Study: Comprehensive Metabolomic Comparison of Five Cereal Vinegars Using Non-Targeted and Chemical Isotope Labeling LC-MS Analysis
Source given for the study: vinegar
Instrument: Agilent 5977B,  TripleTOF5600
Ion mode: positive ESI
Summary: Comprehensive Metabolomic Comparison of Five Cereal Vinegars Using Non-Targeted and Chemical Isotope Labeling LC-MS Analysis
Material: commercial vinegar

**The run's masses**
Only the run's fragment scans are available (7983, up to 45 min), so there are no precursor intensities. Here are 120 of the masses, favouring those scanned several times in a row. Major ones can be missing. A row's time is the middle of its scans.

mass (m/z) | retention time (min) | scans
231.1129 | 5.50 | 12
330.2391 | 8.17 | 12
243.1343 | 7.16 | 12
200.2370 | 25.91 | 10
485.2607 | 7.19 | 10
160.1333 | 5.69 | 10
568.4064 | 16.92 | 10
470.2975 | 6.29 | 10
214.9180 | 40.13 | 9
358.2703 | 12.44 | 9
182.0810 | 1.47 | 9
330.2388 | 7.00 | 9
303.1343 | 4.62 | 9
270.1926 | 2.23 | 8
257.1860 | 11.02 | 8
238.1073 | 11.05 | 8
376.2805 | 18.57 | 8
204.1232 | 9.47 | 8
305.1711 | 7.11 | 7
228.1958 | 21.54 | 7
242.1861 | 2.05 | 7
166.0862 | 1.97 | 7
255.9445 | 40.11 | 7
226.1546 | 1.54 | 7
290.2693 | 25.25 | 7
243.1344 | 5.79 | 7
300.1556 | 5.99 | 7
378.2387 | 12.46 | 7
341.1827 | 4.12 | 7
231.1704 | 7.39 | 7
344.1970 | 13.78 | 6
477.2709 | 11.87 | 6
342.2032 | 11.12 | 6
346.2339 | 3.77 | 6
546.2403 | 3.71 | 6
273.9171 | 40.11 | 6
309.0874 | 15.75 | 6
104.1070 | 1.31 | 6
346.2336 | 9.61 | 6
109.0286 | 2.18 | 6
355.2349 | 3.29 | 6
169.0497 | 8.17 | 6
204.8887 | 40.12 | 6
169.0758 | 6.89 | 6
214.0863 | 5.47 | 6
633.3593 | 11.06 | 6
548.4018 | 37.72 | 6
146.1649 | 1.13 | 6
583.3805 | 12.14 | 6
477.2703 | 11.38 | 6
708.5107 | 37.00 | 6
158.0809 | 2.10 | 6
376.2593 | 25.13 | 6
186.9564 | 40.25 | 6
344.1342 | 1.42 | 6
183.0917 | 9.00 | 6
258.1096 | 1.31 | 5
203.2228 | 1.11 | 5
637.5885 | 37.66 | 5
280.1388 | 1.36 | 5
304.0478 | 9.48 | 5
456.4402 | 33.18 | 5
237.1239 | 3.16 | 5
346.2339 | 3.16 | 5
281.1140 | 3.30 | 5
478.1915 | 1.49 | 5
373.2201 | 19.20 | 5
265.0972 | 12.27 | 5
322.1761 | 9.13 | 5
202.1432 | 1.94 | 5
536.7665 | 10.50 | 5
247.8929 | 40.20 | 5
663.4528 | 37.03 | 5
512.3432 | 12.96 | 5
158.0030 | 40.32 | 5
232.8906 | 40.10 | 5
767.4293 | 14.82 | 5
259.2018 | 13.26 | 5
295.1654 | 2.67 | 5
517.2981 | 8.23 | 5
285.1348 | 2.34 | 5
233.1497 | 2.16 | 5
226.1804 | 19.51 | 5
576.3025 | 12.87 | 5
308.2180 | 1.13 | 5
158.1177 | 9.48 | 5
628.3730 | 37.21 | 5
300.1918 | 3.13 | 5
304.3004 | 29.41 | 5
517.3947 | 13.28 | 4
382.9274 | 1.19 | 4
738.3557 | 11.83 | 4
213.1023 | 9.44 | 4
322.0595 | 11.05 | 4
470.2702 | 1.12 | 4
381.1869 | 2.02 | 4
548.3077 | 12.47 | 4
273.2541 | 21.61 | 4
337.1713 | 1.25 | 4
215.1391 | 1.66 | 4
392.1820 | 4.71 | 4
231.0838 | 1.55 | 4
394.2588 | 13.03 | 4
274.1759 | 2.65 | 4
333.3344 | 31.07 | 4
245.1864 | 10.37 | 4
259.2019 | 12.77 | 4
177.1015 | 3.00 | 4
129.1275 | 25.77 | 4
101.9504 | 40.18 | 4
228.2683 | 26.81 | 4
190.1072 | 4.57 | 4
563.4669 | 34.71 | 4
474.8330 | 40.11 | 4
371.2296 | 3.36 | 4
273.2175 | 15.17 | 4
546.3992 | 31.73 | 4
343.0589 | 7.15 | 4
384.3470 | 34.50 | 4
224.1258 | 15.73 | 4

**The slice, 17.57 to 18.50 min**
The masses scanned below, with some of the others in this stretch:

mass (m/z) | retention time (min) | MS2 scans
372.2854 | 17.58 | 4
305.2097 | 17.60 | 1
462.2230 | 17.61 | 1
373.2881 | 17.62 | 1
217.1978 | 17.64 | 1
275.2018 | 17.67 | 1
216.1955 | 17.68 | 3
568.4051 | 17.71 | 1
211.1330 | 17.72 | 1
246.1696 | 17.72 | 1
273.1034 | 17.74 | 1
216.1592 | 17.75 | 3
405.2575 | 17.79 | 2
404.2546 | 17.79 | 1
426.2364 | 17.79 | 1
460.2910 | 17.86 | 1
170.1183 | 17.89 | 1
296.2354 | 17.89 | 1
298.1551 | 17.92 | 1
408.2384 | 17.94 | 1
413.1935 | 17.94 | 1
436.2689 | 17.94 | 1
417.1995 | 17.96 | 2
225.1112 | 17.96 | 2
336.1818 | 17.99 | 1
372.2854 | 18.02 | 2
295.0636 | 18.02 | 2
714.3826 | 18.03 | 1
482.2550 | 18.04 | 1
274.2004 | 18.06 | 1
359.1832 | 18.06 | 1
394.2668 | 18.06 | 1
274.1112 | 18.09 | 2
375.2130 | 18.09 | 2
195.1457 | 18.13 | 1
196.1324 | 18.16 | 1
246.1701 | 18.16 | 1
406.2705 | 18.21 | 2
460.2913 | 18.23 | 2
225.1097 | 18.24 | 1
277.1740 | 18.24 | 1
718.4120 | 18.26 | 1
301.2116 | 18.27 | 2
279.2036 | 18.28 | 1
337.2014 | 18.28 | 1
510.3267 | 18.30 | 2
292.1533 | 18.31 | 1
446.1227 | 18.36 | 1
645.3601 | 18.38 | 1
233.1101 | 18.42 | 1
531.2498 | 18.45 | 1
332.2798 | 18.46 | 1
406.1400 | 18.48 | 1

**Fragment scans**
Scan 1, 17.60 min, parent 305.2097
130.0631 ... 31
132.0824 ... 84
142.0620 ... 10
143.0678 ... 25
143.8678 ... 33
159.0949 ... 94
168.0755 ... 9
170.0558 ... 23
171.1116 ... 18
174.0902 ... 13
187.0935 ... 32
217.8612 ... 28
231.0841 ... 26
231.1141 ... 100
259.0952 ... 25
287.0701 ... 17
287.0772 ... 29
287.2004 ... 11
Losses from the precursor: H2O to 287.2004. Formula: undetermined. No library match.

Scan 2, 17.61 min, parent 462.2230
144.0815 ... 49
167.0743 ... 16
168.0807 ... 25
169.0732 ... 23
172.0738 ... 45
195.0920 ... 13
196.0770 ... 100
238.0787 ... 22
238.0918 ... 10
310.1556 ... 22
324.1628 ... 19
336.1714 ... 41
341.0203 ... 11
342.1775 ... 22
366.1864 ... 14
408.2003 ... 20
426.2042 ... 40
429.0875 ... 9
Losses from the precursor: 2 H2O to 426.2042. Fragments with one fitting formula: 144.0815 C10H10N+. Formula: undetermined. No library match.

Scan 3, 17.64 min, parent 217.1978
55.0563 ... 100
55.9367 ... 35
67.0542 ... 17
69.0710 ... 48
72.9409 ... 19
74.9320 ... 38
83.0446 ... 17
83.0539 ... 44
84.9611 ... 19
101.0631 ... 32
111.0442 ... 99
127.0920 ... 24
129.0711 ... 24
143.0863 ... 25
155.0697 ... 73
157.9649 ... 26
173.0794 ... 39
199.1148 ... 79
Ion formula probably C12H26NO2+. The selected precursor is its M+1 isotope peak.

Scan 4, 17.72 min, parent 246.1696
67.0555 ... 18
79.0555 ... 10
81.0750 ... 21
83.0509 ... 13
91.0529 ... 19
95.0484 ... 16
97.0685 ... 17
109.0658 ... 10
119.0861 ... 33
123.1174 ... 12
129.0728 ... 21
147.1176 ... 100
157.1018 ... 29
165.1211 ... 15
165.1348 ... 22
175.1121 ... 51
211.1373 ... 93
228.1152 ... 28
Composition C12H24NO4+; not identified further. This ion alone may not settle the call.
Assigned peaks:
- 67.0555: C5H7+
- 79.0555: C6H7+
- 95.0484: C6H7O+
- 109.0658: C7H9O+
- 119.0861: C9H11+
- 123.1174: C9H15+
- 147.1176: C11H15+
- 157.1018: C12H13+
- 175.1121: C12H15O+

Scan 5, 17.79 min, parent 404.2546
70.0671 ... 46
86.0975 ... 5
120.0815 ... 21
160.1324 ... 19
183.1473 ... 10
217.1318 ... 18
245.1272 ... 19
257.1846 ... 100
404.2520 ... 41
C22H34N3O4+; most likely C22H33N3O4 as [M+H]+. No structure assigned. Likely class: Polypeptides.
Assigned peaks:
- 86.0975: C5H12N+
- 120.0815: C8H10N+
- 160.1324: C8H18NO2+
- 245.1272: C14H17N2O2+
- 257.1846: C13H25N2O3+
- 404.2520: C22H34N3O4+ precursor

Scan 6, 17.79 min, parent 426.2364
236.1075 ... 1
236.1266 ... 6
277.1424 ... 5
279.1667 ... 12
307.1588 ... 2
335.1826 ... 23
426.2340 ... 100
Elutes with scan 5, and the two masses fit one molecule, C22H33N3O4, as [M+H]+ there and [M+Na]+ here. So this ion is probably C22H33N3NaO4+.
Assigned peaks:
- 236.1266: C11H19NNaO3+
- 279.1667: C13H24N2NaO3+
- 307.1588: C20H21NO2+•
- 426.2340: C22H33N3NaO4+ precursor

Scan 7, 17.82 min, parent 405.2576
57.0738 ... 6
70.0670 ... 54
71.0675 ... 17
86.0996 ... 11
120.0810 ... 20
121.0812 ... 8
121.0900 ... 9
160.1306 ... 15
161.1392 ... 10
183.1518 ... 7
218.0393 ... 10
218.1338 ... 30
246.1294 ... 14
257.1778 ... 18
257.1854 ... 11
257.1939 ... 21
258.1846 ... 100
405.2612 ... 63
Composition C22H34N3O4+; not identified further. The selected precursor is its M+1 isotope peak.

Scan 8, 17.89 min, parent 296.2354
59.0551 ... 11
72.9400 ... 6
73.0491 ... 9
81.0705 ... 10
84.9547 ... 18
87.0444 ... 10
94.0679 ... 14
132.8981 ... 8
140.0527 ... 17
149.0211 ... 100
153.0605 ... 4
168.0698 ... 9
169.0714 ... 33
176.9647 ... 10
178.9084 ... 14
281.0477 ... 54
Fragments with one fitting formula: 87.0444 C4H7O2+, 81.0705 C6H9+. Formula: undetermined. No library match.

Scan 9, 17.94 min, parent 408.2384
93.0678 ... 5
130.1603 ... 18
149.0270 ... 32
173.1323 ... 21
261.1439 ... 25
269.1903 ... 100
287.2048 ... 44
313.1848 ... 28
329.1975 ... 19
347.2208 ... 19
Ion formula probably C22H34NO6+.
Assigned peaks:
- 130.1603: C8H20N+
- 173.1323: C13H17+
- 269.1903: C19H25O+
- 329.1975: C17H29O6+ (loss of C5H5N)
- 347.2208: C21H31O4+ (loss of CH3NO2)

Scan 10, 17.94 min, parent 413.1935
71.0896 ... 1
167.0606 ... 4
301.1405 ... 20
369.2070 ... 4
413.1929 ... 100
Composition C22H30NaO6+; not identified further.
Assigned peaks:
- 301.1405: C16H22NaO4+
- 369.2070: C21H30NaO4+ (loss of CO2)
- 413.1929: C22H30NaO6+ precursor

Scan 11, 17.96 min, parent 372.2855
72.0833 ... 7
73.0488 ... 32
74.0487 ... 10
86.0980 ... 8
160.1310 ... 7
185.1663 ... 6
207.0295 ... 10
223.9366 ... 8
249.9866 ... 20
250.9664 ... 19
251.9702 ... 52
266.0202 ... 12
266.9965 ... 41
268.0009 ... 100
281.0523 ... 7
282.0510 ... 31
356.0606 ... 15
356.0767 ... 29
Ion formula probably C19H38N3O4+. A better scan would help confirm this. Much of the strong signal is not assigned to this ion.

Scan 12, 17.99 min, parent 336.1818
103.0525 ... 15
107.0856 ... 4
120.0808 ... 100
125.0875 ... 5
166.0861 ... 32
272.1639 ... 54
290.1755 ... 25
C18H26NO5+; most likely C18H25NO5 as [M+H]+. No structure assigned. Likely class: Carboxylic acids and derivatives.
Assigned peaks:
- 107.0856: C8H11+
- 120.0808: C8H10N+
- 166.0861: C9H12NO2+
- 272.1639: C17H22NO2+ (loss of CH2O2 + H2O)
- 290.1755: C17H24NO3+ (loss of CH2O2)
Ranked candidates for C18H25NO5 [M+H]+:
- 9-[[(1S)-1-carboxy-2-phenylethyl]amino]-9-oxononanoic acid, O=C(O)CCCCCCCC(=O)NC(Cc1ccccc1)C(=O)O (in silico), p=0.21
- none of these, p=0.79

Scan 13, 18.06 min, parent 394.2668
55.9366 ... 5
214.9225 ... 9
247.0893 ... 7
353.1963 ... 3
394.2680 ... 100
Composition C19H37N3NaO4+; not identified further. This ion alone may not settle the call.

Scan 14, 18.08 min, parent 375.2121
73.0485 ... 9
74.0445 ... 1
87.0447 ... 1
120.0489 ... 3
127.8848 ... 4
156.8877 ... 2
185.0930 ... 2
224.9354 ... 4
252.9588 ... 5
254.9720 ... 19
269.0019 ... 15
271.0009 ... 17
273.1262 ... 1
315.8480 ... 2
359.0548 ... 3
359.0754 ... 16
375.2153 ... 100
Ion formula probably C20H32NaO5+. This ion alone may not settle the call.

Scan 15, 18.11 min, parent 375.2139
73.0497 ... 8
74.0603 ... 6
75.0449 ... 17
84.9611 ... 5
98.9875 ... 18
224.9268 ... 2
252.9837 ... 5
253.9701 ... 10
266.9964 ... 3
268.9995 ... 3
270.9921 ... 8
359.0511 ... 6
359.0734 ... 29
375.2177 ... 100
Ion formula probably C20H32NaO5+. This ion alone may not settle the call.

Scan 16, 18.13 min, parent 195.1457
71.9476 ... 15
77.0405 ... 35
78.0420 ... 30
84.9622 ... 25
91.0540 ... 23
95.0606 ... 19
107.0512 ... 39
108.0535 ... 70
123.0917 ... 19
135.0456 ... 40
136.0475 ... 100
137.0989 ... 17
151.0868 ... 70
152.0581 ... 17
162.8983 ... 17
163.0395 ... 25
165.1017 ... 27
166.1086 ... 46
Formula: undetermined. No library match.

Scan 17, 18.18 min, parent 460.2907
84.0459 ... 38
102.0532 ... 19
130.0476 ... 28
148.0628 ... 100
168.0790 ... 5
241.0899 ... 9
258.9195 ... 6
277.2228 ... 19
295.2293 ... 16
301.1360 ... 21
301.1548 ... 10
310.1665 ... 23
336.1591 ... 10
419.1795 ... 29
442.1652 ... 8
Ion formula probably C23H42NO8+. This spectrum alone may not be enough to confirm it. Much of the strong signal is not assigned to this ion.

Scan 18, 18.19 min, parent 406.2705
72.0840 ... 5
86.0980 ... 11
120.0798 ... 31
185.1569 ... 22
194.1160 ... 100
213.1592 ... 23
Ion formula probably C22H36N3O4+. A better scan would help confirm this.

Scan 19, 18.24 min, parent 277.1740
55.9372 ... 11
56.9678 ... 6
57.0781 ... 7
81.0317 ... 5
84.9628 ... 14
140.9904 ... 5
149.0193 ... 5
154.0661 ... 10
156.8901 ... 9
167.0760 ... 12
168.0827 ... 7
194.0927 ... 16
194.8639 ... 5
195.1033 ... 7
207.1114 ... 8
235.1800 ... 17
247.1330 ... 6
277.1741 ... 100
Formula: undetermined. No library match.

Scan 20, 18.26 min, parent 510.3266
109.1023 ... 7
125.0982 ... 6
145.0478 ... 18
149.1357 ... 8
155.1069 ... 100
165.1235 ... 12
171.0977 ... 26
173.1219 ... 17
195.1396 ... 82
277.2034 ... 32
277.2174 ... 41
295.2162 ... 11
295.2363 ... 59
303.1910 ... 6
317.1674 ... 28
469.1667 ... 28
Ion formula probably C24H48NO10+.
Assigned peaks:
- 109.1023: C8H13+
- 155.1069: C9H15O2+
- 195.1396: C12H19O2+
- 277.2174: C18H29O2+

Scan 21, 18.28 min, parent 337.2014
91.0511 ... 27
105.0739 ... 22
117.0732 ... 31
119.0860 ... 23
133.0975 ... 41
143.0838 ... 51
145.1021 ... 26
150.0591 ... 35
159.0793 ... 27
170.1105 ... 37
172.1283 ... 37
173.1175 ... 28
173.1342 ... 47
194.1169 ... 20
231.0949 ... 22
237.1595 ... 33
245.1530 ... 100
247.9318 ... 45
C19H29O5+; most likely C19H28O5 as [M+H]+. No structure assigned. Much of the strong signal is not assigned to this ion.

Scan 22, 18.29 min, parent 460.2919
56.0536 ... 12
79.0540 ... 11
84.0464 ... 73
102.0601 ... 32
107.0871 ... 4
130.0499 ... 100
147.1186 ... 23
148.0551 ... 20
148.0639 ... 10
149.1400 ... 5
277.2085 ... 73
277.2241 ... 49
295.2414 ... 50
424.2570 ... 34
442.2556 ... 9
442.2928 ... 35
Fragments with one fitting formula: 149.1400 C5H17N4O+, 130.0499 C5H8NO3+, 79.0540 C6H7+. Formula: undetermined. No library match.

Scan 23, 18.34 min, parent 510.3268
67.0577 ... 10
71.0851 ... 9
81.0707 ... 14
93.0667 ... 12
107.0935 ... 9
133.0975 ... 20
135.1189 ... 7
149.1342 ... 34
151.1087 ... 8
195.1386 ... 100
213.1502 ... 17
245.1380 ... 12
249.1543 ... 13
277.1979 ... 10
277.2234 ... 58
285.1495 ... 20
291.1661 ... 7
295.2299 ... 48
Ion formula probably C24H48NO10+. A better scan would help confirm this.
Assigned peaks:
- 71.0851: C5H11+
- 81.0707: C6H9+
- 195.1386: C12H19O2+
- 213.1502: C12H21O3+
- 245.1380: C12H21O5+

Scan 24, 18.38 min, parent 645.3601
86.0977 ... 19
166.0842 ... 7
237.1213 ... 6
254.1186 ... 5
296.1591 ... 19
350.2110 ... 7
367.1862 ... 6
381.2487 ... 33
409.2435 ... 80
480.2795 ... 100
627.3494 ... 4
Fragments with one fitting formula: 86.0977 C5H12N+. Commonly read as 86.0977 (leucine or isoleucine immonium), though other structures fit. Candidate ion formulas, none certain: C31H53N2O12+ 0.15. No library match.

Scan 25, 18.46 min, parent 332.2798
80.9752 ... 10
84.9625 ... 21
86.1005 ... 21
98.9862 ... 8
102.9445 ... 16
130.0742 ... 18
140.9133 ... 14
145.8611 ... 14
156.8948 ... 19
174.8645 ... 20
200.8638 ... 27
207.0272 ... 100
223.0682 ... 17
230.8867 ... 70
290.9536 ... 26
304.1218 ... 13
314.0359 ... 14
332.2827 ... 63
Ion formula probably C18H38NO4+. This spectrum alone may not be enough to confirm it. Much of the strong signal is not assigned to this ion.

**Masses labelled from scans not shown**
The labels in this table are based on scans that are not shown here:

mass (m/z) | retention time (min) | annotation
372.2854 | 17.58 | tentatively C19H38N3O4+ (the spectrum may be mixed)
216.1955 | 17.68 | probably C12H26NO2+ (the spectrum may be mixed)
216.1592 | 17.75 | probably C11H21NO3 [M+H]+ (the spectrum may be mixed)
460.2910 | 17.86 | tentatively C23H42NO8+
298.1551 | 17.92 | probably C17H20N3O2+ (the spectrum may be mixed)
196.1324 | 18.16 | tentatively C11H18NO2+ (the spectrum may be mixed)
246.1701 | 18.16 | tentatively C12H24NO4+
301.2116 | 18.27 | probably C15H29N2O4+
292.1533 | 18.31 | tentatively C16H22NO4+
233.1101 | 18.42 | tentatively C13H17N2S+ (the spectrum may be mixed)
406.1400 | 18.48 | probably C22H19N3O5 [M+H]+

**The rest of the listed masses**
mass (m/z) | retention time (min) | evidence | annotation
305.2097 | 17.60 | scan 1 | unassigned
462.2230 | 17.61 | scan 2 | unassigned
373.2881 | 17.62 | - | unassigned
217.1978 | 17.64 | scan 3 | perhaps an isotope peak of C12H26NO2+
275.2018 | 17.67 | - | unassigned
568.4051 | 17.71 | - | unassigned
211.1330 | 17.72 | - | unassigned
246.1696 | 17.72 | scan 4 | probably C12H24NO4+
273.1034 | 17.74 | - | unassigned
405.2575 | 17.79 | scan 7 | perhaps an isotope peak of C22H34N3O4+
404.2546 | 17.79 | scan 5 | probably C22H33N3O4 [M+H]+
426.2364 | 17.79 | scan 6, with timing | probably [M+Na]+ of the molecule that gives 404.2546 (C22H33N3O4)
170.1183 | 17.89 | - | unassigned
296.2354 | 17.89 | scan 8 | unassigned
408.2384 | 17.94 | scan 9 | tentatively C22H34NO6+
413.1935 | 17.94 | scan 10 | C22H30NaO6+
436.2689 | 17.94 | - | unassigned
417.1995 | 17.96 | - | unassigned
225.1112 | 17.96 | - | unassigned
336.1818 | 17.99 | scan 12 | probably C18H25NO5 [M+H]+
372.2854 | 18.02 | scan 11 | tentatively C19H38N3O4+ (the spectrum may be mixed)
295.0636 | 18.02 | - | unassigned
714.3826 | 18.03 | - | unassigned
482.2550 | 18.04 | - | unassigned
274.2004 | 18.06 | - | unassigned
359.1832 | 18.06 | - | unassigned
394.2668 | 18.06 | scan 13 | probably C19H37N3NaO4+
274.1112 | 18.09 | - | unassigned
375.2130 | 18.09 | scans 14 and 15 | tentatively C20H32NaO5+
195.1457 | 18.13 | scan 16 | unassigned
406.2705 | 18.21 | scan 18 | tentatively C22H36N3O4+
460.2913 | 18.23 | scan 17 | tentatively C23H42NO8+ (the spectrum may be mixed)
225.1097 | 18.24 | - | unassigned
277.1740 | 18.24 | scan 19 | unassigned
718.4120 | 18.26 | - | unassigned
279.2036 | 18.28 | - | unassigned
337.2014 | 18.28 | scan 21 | probably C19H28O5 [M+H]+ (the spectrum may be mixed)
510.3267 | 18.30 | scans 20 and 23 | tentatively C24H48NO10+
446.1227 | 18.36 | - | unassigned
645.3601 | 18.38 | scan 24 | unassigned
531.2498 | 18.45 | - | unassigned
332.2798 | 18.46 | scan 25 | tentatively C18H38NO4+ (the spectrum may be mixed)

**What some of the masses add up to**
- At 17.79 min, 2 masses probably come from one molecule, C22H33N3O4: 404.2546 [M+H]+ and 426.2364 [M+Na]+.